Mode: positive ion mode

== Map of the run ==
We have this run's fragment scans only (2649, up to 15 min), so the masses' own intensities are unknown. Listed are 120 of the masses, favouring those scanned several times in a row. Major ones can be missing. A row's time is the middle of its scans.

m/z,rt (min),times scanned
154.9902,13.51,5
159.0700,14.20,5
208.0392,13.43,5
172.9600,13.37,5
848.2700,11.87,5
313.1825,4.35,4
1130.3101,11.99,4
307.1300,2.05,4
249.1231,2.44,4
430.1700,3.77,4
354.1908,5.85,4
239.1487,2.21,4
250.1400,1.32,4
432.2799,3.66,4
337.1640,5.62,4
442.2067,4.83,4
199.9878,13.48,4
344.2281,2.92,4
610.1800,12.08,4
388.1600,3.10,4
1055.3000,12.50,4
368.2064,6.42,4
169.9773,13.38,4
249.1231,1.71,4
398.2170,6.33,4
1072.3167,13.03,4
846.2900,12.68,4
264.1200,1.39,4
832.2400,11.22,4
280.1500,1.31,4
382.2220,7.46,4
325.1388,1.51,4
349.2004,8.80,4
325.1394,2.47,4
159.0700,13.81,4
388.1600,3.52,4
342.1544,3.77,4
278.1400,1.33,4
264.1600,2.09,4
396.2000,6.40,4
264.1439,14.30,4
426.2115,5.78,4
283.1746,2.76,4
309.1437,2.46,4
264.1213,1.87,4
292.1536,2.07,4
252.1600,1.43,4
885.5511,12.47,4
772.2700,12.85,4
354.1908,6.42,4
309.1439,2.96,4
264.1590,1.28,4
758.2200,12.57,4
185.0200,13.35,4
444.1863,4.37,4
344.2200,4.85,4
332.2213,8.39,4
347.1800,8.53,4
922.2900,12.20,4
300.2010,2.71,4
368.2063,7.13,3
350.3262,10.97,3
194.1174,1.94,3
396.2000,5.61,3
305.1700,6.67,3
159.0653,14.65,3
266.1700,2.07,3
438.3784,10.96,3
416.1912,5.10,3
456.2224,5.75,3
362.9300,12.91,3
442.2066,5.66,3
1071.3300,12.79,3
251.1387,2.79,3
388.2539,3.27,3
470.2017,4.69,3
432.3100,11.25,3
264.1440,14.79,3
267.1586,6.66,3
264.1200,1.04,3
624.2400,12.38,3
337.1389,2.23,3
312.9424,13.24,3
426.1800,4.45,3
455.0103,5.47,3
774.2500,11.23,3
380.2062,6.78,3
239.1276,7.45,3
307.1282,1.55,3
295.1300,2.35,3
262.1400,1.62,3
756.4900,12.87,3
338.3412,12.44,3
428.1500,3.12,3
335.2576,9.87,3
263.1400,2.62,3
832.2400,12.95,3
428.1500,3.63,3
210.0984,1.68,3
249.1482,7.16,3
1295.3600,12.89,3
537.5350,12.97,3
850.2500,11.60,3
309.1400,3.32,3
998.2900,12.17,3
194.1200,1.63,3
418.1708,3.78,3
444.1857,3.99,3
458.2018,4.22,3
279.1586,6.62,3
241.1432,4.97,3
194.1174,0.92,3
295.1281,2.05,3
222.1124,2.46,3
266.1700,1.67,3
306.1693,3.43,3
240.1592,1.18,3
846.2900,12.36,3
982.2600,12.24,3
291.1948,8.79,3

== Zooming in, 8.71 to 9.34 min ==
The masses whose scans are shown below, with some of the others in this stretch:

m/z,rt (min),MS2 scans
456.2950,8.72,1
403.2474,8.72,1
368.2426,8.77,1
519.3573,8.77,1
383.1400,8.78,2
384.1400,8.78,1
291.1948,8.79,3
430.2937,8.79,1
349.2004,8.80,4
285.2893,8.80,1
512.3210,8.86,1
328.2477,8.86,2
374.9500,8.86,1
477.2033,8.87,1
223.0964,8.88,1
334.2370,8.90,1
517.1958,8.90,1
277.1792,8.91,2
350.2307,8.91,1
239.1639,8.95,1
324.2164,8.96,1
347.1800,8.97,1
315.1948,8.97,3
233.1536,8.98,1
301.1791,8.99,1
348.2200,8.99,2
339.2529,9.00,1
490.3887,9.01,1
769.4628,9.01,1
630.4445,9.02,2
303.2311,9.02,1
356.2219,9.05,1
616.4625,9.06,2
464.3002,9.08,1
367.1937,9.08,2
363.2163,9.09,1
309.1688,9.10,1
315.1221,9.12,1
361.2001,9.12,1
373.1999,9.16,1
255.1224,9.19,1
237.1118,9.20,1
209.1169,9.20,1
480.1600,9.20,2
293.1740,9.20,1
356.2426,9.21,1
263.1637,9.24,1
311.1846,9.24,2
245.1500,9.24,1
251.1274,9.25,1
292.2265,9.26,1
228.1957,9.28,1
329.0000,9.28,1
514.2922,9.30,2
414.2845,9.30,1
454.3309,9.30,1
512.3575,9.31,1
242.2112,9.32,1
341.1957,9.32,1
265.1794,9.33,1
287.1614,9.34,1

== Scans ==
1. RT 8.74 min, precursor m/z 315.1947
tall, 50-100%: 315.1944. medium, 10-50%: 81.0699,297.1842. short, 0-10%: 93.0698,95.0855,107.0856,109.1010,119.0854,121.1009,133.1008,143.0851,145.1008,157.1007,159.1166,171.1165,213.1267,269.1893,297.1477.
The ion is C20H27O3+. Estimated probability 1.00.
Peak assignments:
  81.0699 = C6H9+
  93.0698 = C7H9+
  95.0855 = C7H11+
  107.0856 = C8H11+
  109.1010 = C8H13+
  119.0854 = C9H11+
  143.0851 = C11H11+
  157.1007 = C12H13+
  159.1166 = C12H15+
  171.1165 = C13H15+
  213.1267 = C15H17O+
  269.1893 = C19H25O+ loss of CH2O2
  297.1842 = C20H25O2+ loss of H2O
  315.1944 = C20H27O3+ (precursor)

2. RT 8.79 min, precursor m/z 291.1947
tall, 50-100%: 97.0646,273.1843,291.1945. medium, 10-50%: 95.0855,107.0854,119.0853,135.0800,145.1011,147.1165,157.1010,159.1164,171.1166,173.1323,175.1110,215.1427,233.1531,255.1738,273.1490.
The ion is C18H27O3+. Estimated probability 1.00.
Peak assignments:
  95.0855 = C7H11+
  97.0646 = C6H9O+
  107.0854 = C8H11+
  119.0853 = C9H11+
  135.0800 = C9H11O+
  147.1165 = C11H15+
  157.1010 = C12H13+
  159.1164 = C12H15+
  171.1166 = C13H15+
  173.1323 = C13H17+
  175.1110 = C12H15O+
  215.1427 = C15H19O+ loss of C3H8O2
  233.1531 = C15H21O2+ loss of C3H6O
  255.1738 = C18H23O+ loss of 2 H2O
  273.1843 = C18H25O2+ loss of H2O
  291.1945 = C18H27O3+ (precursor)

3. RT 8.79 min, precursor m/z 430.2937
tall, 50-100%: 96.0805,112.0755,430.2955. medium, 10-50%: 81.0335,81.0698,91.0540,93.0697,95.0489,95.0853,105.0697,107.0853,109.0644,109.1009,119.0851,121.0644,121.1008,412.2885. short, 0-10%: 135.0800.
The ion is C26H40NO4+. Estimated probability 1.00.
Peak assignments:
  81.0335 = C5H5O+
  81.0698 = C6H9+
  91.0540 = C7H7+
  93.0697 = C7H9+
  95.0489 = C6H7O+
  95.0853 = C7H11+
  96.0805 = C6H10N+
  105.0697 = C8H9+
  107.0853 = C8H11+
  109.0644 = C7H9O+
  109.1009 = C8H13+
  112.0755 = C6H10NO+
  119.0851 = C9H11+
  121.0644 = C8H9O+
  135.0800 = C9H11O+
  430.2955 = C26H40NO4+ (precursor)

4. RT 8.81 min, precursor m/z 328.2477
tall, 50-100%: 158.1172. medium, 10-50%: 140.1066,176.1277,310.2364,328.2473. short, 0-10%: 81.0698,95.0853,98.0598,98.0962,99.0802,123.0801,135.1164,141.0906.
Level 3: C18H33NO4 | [M+H]+ | C1(=O)CC(O)C(CC(C)C)NC(=O)CCCCCCCC(C)O1 or isomer.
Peak assignments:
  123.0801 = C8H11O+
  135.1164 = C10H15+
  140.1066 = C8H14NO+
  158.1172 = C8H16NO2+
  176.1277 = C8H18NO3+
  310.2364 = C18H32NO3+ loss of H2O
  328.2473 = C18H34NO4+ (precursor)

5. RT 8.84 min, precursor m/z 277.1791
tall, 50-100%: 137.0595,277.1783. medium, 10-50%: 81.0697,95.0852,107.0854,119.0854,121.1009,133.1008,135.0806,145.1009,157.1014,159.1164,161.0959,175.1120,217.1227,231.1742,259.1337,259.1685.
The ion is C17H25O3+. Estimated probability 1.00.
Peak assignments:
  81.0697 = C6H9+
  95.0852 = C7H11+
  107.0854 = C8H11+
  119.0854 = C9H11+
  135.0806 = C9H11O+
  137.0595 = C8H9O2+
  157.1014 = C12H13+
  159.1164 = C12H15+
  161.0959 = C11H13O+
  175.1120 = C12H15O+
  217.1227 = C14H17O2+ loss of C3H8O
  231.1742 = C16H23O+ loss of CH2O2
  259.1685 = C17H23O2+ loss of H2O
  277.1783 = C17H25O3+ (precursor)

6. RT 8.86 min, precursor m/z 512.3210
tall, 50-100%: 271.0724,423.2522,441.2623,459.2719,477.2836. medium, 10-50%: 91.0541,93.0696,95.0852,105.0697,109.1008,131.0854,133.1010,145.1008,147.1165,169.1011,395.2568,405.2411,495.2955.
Ion C27H46NO8+, likely [M+NH4]+ of C27H42O8; structure open. Estimated probability 0.98.
Peak assignments:
  91.0541 = C7H7+
  93.0696 = C7H9+
  95.0852 = C7H11+
  105.0697 = C8H9+
  109.1008 = C8H13+
  131.0854 = C10H11+
  147.1165 = C11H15+
  169.1011 = C13H13+
  395.2568 = C26H35O3+
  423.2522 = C27H35O4+
  441.2623 = C27H37O5+
  477.2836 = C27H41O7+ loss of H2O + NH3
  495.2955 = C27H43O8+ loss of NH3

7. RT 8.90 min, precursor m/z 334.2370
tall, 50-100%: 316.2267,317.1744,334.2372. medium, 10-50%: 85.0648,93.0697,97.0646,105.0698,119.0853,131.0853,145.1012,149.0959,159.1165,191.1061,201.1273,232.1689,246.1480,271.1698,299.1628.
The ion is C20H32NO3+. Estimated probability 1.00.
Peak assignments:
  85.0648 = C5H9O+
  93.0697 = C7H9+
  97.0646 = C6H9O+
  105.0698 = C8H9+
  119.0853 = C9H11+
  131.0853 = C10H11+
  149.0959 = C10H13O+
  159.1165 = C12H15+
  191.1061 = C12H15O2+
  201.1273 = C14H17O+
  232.1689 = C15H22NO+
  246.1480 = C15H20NO2+ loss of C5H12O
  271.1698 = C18H23O2+
  316.2267 = C20H30NO2+ loss of H2O
  334.2372 = C20H32NO3+ (precursor)

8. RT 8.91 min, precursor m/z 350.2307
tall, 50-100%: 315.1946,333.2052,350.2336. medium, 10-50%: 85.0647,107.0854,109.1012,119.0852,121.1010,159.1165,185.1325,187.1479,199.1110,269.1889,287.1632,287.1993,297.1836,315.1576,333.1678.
Comes out with scan 4, and together they fit one molecule, C18H33NO4, as [M+H]+ there and [M+Na]+ here. From this scan alone: Ion C20H32NO4+, likely [M+NH4]+ of C20H28O4; structure open. Estimated probability 0.95.
Peak assignments:
  85.0647 = C5H9O+
  107.0854 = C8H11+
  109.1012 = C8H13+
  119.0852 = C9H11+
  159.1165 = C12H15+
  185.1325 = C14H17+
  187.1479 = C14H19+
  269.1889 = C19H25O+
  287.1632 = C18H23O3+
  287.1993 = C19H27O2+ loss of CH5NO2
  297.1836 = C20H25O2+ loss of 2 H2O + NH3
  315.1946 = C20H27O3+ loss of H2O + NH3
  333.2052 = C20H29O4+ loss of NH3
  350.2336 = C20H32NO4+ (precursor)

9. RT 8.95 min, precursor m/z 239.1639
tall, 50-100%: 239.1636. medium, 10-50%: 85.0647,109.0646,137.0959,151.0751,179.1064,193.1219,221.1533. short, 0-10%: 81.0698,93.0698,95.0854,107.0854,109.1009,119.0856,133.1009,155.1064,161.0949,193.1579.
Ion C14H23O3+, likely [M+H]+ of C14H22O3; structure open. Estimated probability 0.98.
Peak assignments:
  81.0698 = C6H9+
  85.0647 = C5H9O+
  93.0698 = C7H9+
  95.0854 = C7H11+
  107.0854 = C8H11+
  109.0646 = C7H9O+
  109.1009 = C8H13+
  119.0856 = C9H11+
  137.0959 = C9H13O+
  151.0751 = C9H11O2+ loss of C5H12O
  155.1064 = C9H15O2+ loss of C5H8O
  161.0949 = C11H13O+
  179.1064 = C11H15O2+ loss of C3H8O
  193.1219 = C12H17O2+ loss of C2H6O
  193.1579 = C13H21O+ loss of CH2O2
  221.1533 = C14H21O2+ loss of H2O
  239.1636 = C14H23O3+ (precursor)

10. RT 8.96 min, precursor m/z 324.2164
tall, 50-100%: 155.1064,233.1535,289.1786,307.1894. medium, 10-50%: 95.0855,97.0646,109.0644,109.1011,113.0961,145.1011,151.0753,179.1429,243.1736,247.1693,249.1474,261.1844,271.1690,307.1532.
Ion C18H30NO4+, likely [M+NH4]+ of C18H26O4; structure open. Estimated probability 0.97.
Peak assignments:
  95.0855 = C7H11+
  97.0646 = C6H9O+
  109.0644 = C7H9O+
  109.1011 = C8H13+
  113.0961 = C7H13O+
  151.0753 = C9H11O2+
  155.1064 = C9H15O2+
  179.1429 = C12H19O+
  233.1535 = C15H21O2+ loss of C3H9NO2
  243.1736 = C17H23O+
  247.1693 = C16H23O2+ loss of C2H7NO2
  249.1474 = C15H21O3+ loss of C3H9NO
  261.1844 = C17H25O2+ loss of CH5NO2
  271.1690 = C18H23O2+ loss of 2 H2O + NH3
  289.1786 = C18H25O3+ loss of H2O + NH3
  307.1894 = C18H27O4+ loss of NH3

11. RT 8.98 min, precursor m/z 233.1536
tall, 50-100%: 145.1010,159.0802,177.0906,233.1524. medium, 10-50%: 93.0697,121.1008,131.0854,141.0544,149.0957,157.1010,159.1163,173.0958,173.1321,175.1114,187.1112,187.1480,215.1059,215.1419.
The ion is C15H21O2+. Estimated probability 1.00.
Peak assignments:
  93.0697 = C7H9+
  131.0854 = C10H11+
  149.0957 = C10H13O+ loss of C5H8O
  157.1010 = C12H13+ loss of C3H8O2
  159.0802 = C11H11O+ loss of C4H10O
  159.1163 = C12H15+ loss of C3H6O2
  173.0958 = C12H13O+ loss of C3H8O
  173.1321 = C13H17+ loss of C2H4O2
  175.1114 = C12H15O+ loss of C3H6O
  177.0906 = C11H13O2+ loss of C4H8
  187.1112 = C13H15O+ loss of C2H6O
  187.1480 = C14H19+ loss of CH2O2
  215.1419 = C15H19O+ loss of H2O
  233.1524 = C15H21O2+ (precursor)

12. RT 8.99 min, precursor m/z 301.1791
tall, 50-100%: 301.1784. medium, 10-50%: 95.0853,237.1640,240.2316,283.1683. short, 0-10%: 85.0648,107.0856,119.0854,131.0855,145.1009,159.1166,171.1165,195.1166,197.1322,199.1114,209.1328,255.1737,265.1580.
The ion is C19H25O3+. Estimated probability 1.00.
Peak assignments:
  85.0648 = C5H9O+
  95.0853 = C7H11+
  107.0856 = C8H11+
  119.0854 = C9H11+
  131.0855 = C10H11+
  159.1166 = C12H15+
  171.1165 = C13H15+
  195.1166 = C15H15+
  197.1322 = C15H17+
  199.1114 = C14H15O+
  209.1328 = C16H17+ loss of C3H8O3
  237.1640 = C18H21+ loss of CH2O2 + H2O
  255.1737 = C18H23O+ loss of CH2O2
  265.1580 = C19H21O+ loss of 2 H2O
  283.1683 = C19H23O2+ loss of H2O
  301.1784 = C19H25O3+ (precursor)

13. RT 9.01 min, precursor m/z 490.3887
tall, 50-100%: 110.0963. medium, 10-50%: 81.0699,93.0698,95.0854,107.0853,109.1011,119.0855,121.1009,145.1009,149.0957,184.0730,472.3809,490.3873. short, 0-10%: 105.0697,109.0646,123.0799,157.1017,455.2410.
Best ion formula, uncertain: C30H52NO4+. Estimated probability 0.88.
Peak assignments:
  81.0699 = C6H9+
  93.0698 = C7H9+
  95.0854 = C7H11+
  105.0697 = C8H9+
  107.0853 = C8H11+
  109.0646 = C7H9O+
  109.1011 = C8H13+
  110.0963 = C7H12N+
  119.0855 = C9H11+
  123.0799 = C8H11O+
  149.0957 = C10H13O+
  157.1017 = C12H13+
  490.3873 = C30H52NO4+ (precursor)

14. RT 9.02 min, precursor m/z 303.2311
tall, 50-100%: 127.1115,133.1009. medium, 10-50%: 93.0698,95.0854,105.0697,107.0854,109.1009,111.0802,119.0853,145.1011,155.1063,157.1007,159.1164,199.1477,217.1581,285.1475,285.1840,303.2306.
The ion is C20H31O2+. Estimated probability 1.00.
Peak assignments:
  93.0698 = C7H9+
  95.0854 = C7H11+
  105.0697 = C8H9+
  107.0854 = C8H11+
  109.1009 = C8H13+
  111.0802 = C7H11O+
  119.0853 = C9H11+
  127.1115 = C8H15O+
  155.1063 = C9H15O2+
  157.1007 = C12H13+
  159.1164 = C12H15+
  199.1477 = C15H19+
  217.1581 = C15H21O+ loss of C5H10O
  303.2306 = C20H31O2+ (precursor)

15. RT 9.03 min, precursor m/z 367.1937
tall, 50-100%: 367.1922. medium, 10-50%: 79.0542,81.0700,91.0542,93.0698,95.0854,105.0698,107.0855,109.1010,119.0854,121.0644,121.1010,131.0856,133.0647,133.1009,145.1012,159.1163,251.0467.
Level 4: C20H31O4S+.
Peak assignments:
  79.0542 = C6H7+
  81.0700 = C6H9+
  91.0542 = C7H7+
  93.0698 = C7H9+
  95.0854 = C7H11+
  105.0698 = C8H9+
  107.0855 = C8H11+
  109.1010 = C8H13+
  119.0854 = C9H11+
  121.0644 = C8H9O+
  131.0856 = C10H11+
  133.0647 = C9H9O+
  159.1163 = C12H15+
  367.1922 = C20H31O4S+ (precursor)

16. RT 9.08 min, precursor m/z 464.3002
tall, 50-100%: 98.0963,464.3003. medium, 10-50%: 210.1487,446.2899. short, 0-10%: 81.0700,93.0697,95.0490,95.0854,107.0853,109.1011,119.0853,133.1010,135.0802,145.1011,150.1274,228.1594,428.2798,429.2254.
The ion is C26H42NO6+. Estimated probability 0.97.
Peak assignments:
  98.0963 = C6H12N+
  150.1274 = C10H16N+
  210.1487 = C12H20NO2+
  228.1594 = C12H22NO3+
  428.2798 = C26H38NO4+ loss of 2 H2O
  446.2899 = C26H40NO5+ loss of H2O
  464.3003 = C26H42NO6+ (precursor)

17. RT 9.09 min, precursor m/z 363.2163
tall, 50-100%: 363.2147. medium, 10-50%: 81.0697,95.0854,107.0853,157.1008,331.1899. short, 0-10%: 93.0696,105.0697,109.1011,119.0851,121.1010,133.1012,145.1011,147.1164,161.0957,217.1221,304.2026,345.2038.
The ion is C21H31O5+. Estimated probability 1.00.
Peak assignments:
  81.0697 = C6H9+
  93.0696 = C7H9+
  95.0854 = C7H11+
  105.0697 = C8H9+
  107.0853 = C8H11+
  109.1011 = C8H13+
  119.0851 = C9H11+
  147.1164 = C11H15+
  157.1008 = C12H13+
  161.0957 = C11H13O+
  217.1221 = C14H17O2+
  304.2026 = C19H28O3+•
  331.1899 = C20H27O4+ loss of CH4O
  363.2147 = C21H31O5+ (precursor)

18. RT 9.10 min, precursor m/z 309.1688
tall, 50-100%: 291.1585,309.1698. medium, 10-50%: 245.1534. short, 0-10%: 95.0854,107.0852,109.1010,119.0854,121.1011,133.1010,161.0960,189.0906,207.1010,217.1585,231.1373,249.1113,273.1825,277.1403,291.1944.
Ion C17H25O5+, likely [M+H]+ of C17H24O5; structure open. Estimated probability 0.95.
Peak assignments:
  95.0854 = C7H11+
  107.0852 = C8H11+
  109.1010 = C8H13+
  119.0854 = C9H11+
  161.0960 = C11H13O+
  189.0906 = C12H13O2+
  207.1010 = C12H15O3+
  217.1585 = C15H21O+ loss of C2H4O4
  231.1373 = C15H19O2+ loss of C2H6O3
  245.1534 = C16H21O2+ loss of CH2O2 + H2O
  249.1113 = C14H17O4+ loss of C3H8O
  291.1585 = C17H23O4+ loss of H2O
  309.1698 = C17H25O5+ (precursor)

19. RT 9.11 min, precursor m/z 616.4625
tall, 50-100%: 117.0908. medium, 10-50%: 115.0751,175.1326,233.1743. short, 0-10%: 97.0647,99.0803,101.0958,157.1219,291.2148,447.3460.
[M+NH4]+ of C30H62O11: PPG (10), CC(O)COC(C)COC(C)COC(C)COC(C)COC(C)COC(C)COC(C)COC(C)COC(C)CO, or an isomer much like it. Estimated probability 0.95.
Peak assignments:
  99.0803 = C6H11O+
  101.0958 = C6H13O+
  115.0751 = C6H11O2+
  117.0908 = C6H13O2+
  175.1326 = C9H19O3+
  233.1743 = C12H25O4+
Structure candidates for C30H62O11 [M+NH4]+, most likely first:
  PPG (10), CC(O)COC(C)COC(C)COC(C)COC(C)COC(C)COC(C)COC(C)COC(C)COC(C)CO, p=0.48
  CC(O)COC(C)COC(C)COC(C)COC(C)COCC(C)OCC(C)OCC(C)OCC(C)OCC(C)O, p=0.10
  other, p=0.42

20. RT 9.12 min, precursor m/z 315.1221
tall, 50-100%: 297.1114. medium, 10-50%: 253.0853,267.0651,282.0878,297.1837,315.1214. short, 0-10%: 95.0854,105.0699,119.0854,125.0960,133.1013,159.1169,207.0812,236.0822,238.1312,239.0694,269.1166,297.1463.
Ion C18H19O5+, likely [M+H]+ of C18H18O5; structure open. Estimated probability 0.97.
Peak assignments:
  253.0853 = C16H13O3+ loss of C2H6O2
  267.0651 = C16H11O4+
  269.1166 = C17H17O3+ loss of CH2O2
  282.0878 = C17H14O4+•
  297.1114 = C18H17O4+ loss of H2O
  315.1214 = C18H19O5+ (precursor)

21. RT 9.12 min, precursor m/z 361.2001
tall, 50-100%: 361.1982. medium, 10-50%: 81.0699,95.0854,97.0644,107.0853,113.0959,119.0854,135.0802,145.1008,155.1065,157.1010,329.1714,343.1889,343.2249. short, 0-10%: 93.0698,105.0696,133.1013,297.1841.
The ion is C21H29O5+. Estimated probability 1.00.
Peak assignments:
  81.0699 = C6H9+
  93.0698 = C7H9+
  95.0854 = C7H11+
  97.0644 = C6H9O+
  105.0696 = C8H9+
  107.0853 = C8H11+
  113.0959 = C7H13O+
  119.0854 = C9H11+
  135.0802 = C9H11O+
  155.1065 = C9H15O2+
  157.1010 = C12H13+
  297.1841 = C20H25O2+ loss of CH2O2 + H2O
  343.1889 = C21H27O4+ loss of H2O
  361.1982 = C21H29O5+ (precursor)
Structure candidates for C21H28O5 [M+H]+, most likely first:
  Cortisone, CC12CCC(=O)C=C1CCC1C2C(=O)CC2(C)C1CCC2(O)C(=O)CO, p=0.12
  other, p=0.88

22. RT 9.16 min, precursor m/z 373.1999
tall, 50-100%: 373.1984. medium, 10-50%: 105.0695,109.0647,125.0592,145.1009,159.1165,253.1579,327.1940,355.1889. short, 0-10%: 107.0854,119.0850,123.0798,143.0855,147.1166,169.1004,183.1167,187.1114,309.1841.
The ion is C22H29O5+. Estimated probability 1.00.
Peak assignments:
  105.0695 = C8H9+
  107.0854 = C8H11+
  109.0647 = C7H9O+
  119.0850 = C9H11+
  123.0798 = C8H11O+
  125.0592 = C7H9O2+
  143.0855 = C11H11+
  147.1166 = C11H15+
  159.1165 = C12H15+
  169.1004 = C13H13+
  183.1167 = C14H15+
  187.1114 = C13H15O+
  253.1579 = C18H21O+
  309.1841 = C21H25O2+ loss of CH2O2 + H2O
  327.1940 = C21H27O3+ loss of CH2O2
  355.1889 = C22H27O4+ loss of H2O
  373.1984 = C22H29O5+ (precursor)

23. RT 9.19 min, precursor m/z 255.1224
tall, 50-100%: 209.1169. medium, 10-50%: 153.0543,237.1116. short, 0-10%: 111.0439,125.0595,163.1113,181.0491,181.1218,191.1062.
The ion is C13H19O5+. Estimated probability 1.00.
Peak assignments:
  111.0439 = C6H7O2+
  153.0543 = C8H9O3+
  181.1218 = C11H17O2+ loss of C2H2O3
  191.1062 = C12H15O2+ loss of CH2O2 + H2O
  209.1169 = C12H17O3+ loss of CH2O2
  237.1116 = C13H17O4+ loss of H2O

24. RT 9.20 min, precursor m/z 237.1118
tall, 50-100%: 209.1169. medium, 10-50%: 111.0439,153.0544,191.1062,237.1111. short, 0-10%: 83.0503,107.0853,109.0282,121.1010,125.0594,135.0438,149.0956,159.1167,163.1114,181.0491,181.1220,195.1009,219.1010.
The ion is C13H17O4+. Estimated probability 0.99.
Peak assignments:
  111.0439 = C6H7O2+
  125.0594 = C7H9O2+
  153.0544 = C8H9O3+ loss of C5H8O
  163.1114 = C11H15O+ loss of C2H2O3
  181.0491 = C9H9O4+ loss of C4H8
  181.1220 = C11H17O2+ loss of C2O2
  191.1062 = C12H15O2+ loss of CH2O2
  209.1169 = C12H17O3+ loss of CO
  237.1111 = C13H17O4+ (precursor)

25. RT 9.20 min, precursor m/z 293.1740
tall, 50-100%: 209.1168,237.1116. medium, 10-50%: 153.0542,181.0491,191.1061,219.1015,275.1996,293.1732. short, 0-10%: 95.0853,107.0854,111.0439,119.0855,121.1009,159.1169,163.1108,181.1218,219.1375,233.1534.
The ion is C17H25O4+. Estimated probability 0.99.
Peak assignments:
  95.0853 = C7H11+
  107.0854 = C8H11+
  111.0439 = C6H7O2+
  119.0855 = C9H11+
  153.0542 = C8H9O3+
  159.1169 = C12H15+
  163.1108 = C11H15O+
  181.0491 = C9H9O4+
  181.1218 = C11H17O2+
  191.1061 = C12H15O2+
  209.1168 = C12H17O3+ loss of C5H8O
  219.1015 = C13H15O3+ loss of C4H10O
  219.1375 = C14H19O2+ loss of C3H6O2
  233.1534 = C15H21O2+ loss of C2H4O2
  237.1116 = C13H17O4+ loss of C4H8
  293.1732 = C17H25O4+ (precursor)

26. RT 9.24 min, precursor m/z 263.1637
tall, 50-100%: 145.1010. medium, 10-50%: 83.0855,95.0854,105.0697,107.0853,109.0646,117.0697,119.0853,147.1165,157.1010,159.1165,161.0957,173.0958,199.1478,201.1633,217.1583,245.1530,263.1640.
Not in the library, but it fragments like parthenolide (C=C1C(=O)OC2C1CCC(C)=CCCC1(C)OC21) offset by +14.0157 = +CH2. Likely C16H22O3, observed as [M+H]+. Most simply one more CH2 (methylated form or homolog), position undetermined. The link is tentative.
Peak assignments:
  83.0855 = C6H11+
  95.0854 = C7H11+
  105.0697 = C8H9+
  107.0853 = C8H11+
  109.0646 = C7H9O+
  117.0697 = C9H9+
  119.0853 = C9H11+
  147.1165 = C11H15+
  157.1010 = C12H13+
  159.1165 = C12H15+
  161.0957 = C11H13O+
  173.0958 = C12H13O+ loss of C4H10O2
  199.1478 = C15H19+ loss of CH2O2 + H2O
  201.1633 = C15H21+ loss of CH2O3
  217.1583 = C15H21O+ loss of CH2O2
  245.1530 = C16H21O2+ loss of H2O
  263.1640 = C16H23O3+ (precursor)

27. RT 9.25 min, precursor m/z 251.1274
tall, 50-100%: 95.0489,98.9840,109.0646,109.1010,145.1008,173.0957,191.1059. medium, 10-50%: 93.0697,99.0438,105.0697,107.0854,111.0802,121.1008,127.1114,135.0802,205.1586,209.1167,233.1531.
The ion is C14H19O4+. Estimated probability 1.00.
Peak assignments:
  93.0697 = C7H9+
  95.0489 = C6H7O+
  99.0438 = C5H7O2+
  105.0697 = C8H9+
  107.0854 = C8H11+
  109.0646 = C7H9O+
  109.1010 = C8H13+
  111.0802 = C7H11O+
  127.1114 = C8H15O+
  135.0802 = C9H11O+
  173.0957 = C12H13O+ loss of C2H6O3
  191.1059 = C12H15O2+ loss of C2H4O2
  209.1167 = C12H17O3+ loss of C2H2O

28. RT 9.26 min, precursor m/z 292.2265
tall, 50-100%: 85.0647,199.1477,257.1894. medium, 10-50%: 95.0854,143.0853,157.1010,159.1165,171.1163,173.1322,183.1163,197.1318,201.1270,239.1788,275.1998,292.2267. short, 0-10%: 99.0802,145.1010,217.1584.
The ion is C18H30NO2+. Estimated probability 1.00.
Peak assignments:
  85.0647 = C5H9O+
  95.0854 = C7H11+
  99.0802 = C6H11O+
  143.0853 = C11H11+
  157.1010 = C12H13+
  159.1165 = C12H15+
  173.1322 = C13H17+
  197.1318 = C15H17+
  199.1477 = C15H19+
  217.1584 = C15H21O+ loss of C3H9NO
  239.1788 = C18H23+ loss of 2 H2O + NH3
  257.1894 = C18H25O+ loss of H2O + NH3
  275.1998 = C18H27O2+ loss of NH3
  292.2267 = C18H30NO2+ (precursor)

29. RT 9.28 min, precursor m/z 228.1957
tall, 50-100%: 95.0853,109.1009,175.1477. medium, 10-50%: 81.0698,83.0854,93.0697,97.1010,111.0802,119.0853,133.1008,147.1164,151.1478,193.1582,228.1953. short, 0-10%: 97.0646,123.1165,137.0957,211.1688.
The ion is C13H26NO2+. Estimated probability 1.00. Likely class: Fatty Acyls.
Peak assignments:
  81.0698 = C6H9+
  83.0854 = C6H11+
  93.0697 = C7H9+
  95.0853 = C7H11+
  97.0646 = C6H9O+
  97.1010 = C7H13+
  109.1009 = C8H13+
  111.0802 = C7H11O+
  119.0853 = C9H11+
  123.1165 = C9H15+
  147.1164 = C11H15+
  151.1478 = C11H19+ loss of C2H7NO2
  175.1477 = C13H19+ loss of 2 H2O + NH3
  193.1582 = C13H21O+ loss of H2O + NH3
  211.1688 = C13H23O2+ loss of NH3
  228.1953 = C13H26NO2+ (precursor)

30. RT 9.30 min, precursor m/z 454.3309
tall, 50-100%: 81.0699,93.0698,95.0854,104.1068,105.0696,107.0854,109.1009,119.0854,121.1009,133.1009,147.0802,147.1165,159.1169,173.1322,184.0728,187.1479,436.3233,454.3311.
The ion is best explained as C29H44NO3+.
Peak assignments:
  81.0699 = C6H9+
  93.0698 = C7H9+
  95.0854 = C7H11+
  104.1068 = C5H14NO+
  105.0696 = C8H9+
  107.0854 = C8H11+
  109.1009 = C8H13+
  119.0854 = C9H11+
  147.0802 = C10H11O+
  147.1165 = C11H15+
  159.1169 = C12H15+
  173.1322 = C13H17+
  187.1479 = C14H19+
  454.3311 = C29H44NO3+ (precursor)

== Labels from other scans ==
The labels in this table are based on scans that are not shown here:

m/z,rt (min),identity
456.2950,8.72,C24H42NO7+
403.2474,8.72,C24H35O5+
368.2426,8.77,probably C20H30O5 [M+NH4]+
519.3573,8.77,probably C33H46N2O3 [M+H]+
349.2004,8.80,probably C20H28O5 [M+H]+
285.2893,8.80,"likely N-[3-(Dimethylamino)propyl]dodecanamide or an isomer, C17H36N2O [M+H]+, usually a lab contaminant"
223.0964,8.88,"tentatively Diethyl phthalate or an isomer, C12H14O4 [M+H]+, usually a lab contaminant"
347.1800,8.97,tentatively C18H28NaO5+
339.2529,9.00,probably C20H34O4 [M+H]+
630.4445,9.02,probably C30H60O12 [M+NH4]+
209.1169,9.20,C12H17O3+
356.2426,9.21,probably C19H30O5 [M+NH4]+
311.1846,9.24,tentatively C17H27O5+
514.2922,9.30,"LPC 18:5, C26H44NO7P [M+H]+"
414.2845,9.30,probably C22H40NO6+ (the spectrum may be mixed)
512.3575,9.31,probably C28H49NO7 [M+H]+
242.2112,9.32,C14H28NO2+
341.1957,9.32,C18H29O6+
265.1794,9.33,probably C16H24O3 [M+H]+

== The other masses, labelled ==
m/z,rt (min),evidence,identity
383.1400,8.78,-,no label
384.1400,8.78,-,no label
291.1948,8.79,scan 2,C18H27O3+
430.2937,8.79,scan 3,C26H40NO4+
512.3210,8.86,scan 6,probably C27H42O8 [M+NH4]+
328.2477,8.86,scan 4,"tentatively CC(C)CC1NC(=O)CCCCCCCC(C)OC(=O)CC1O or an isomer, C18H33NO4 [M+H]+"
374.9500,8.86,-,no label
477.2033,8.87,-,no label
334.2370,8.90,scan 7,C20H32NO3+
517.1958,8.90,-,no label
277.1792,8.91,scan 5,C17H25O3+
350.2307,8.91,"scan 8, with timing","probably C20H28O4 [M+NH4]+, though it may just be [M+Na]+ of the molecule that gives 328.2477 (tentatively CC(C)CC1NC(=O)CCCCCCCC(C)OC(=O)CC1O or an isomer)"
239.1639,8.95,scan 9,probably C14H22O3 [M+H]+
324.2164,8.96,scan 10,probably C18H26O4 [M+NH4]+
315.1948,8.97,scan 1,C20H27O3+
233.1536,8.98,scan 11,C15H21O2+
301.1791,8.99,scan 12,C19H25O3+
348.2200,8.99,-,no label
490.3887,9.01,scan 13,tentatively C30H52NO4+
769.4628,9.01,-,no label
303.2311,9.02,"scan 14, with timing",probably [M+H-2H2O]+ of the molecule that gives 339.2529 (C20H34O4)
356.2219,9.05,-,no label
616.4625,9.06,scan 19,"PPG (10) or an isomer, C30H62O11 [M+NH4]+, usually a lab contaminant"
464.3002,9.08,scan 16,C26H42NO6+
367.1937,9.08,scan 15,C20H31O4S+
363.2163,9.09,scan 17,C21H31O5+
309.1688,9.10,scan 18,probably C17H24O5 [M+H]+
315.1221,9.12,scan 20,probably C18H18O5 [M+H]+
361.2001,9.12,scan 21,C21H29O5+
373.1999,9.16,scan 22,C22H29O5+
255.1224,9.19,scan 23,C13H19O5+
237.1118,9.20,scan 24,C13H17O4+
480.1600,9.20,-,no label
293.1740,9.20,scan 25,C17H25O4+
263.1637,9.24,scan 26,probably C16H22O3 [M+H]+
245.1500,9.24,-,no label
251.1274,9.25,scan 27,C14H19O4+
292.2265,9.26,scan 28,C18H30NO2+
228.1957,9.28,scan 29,C13H26NO2+
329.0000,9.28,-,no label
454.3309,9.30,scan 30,C29H44NO3+
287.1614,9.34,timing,probably [M+Na]+ of the molecule that gives 265.1794 (C16H24O3)

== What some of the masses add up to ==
- At 9.00 min, 2 masses probably come from one molecule, C20H34O4: 339.2529 [M+H]+ and 303.2311 [M+H-2H2O]+.
- At 9.33 min, 2 masses probably come from one molecule, C16H24O3: 265.1794 [M+H]+ and 287.1614 [M+Na]+.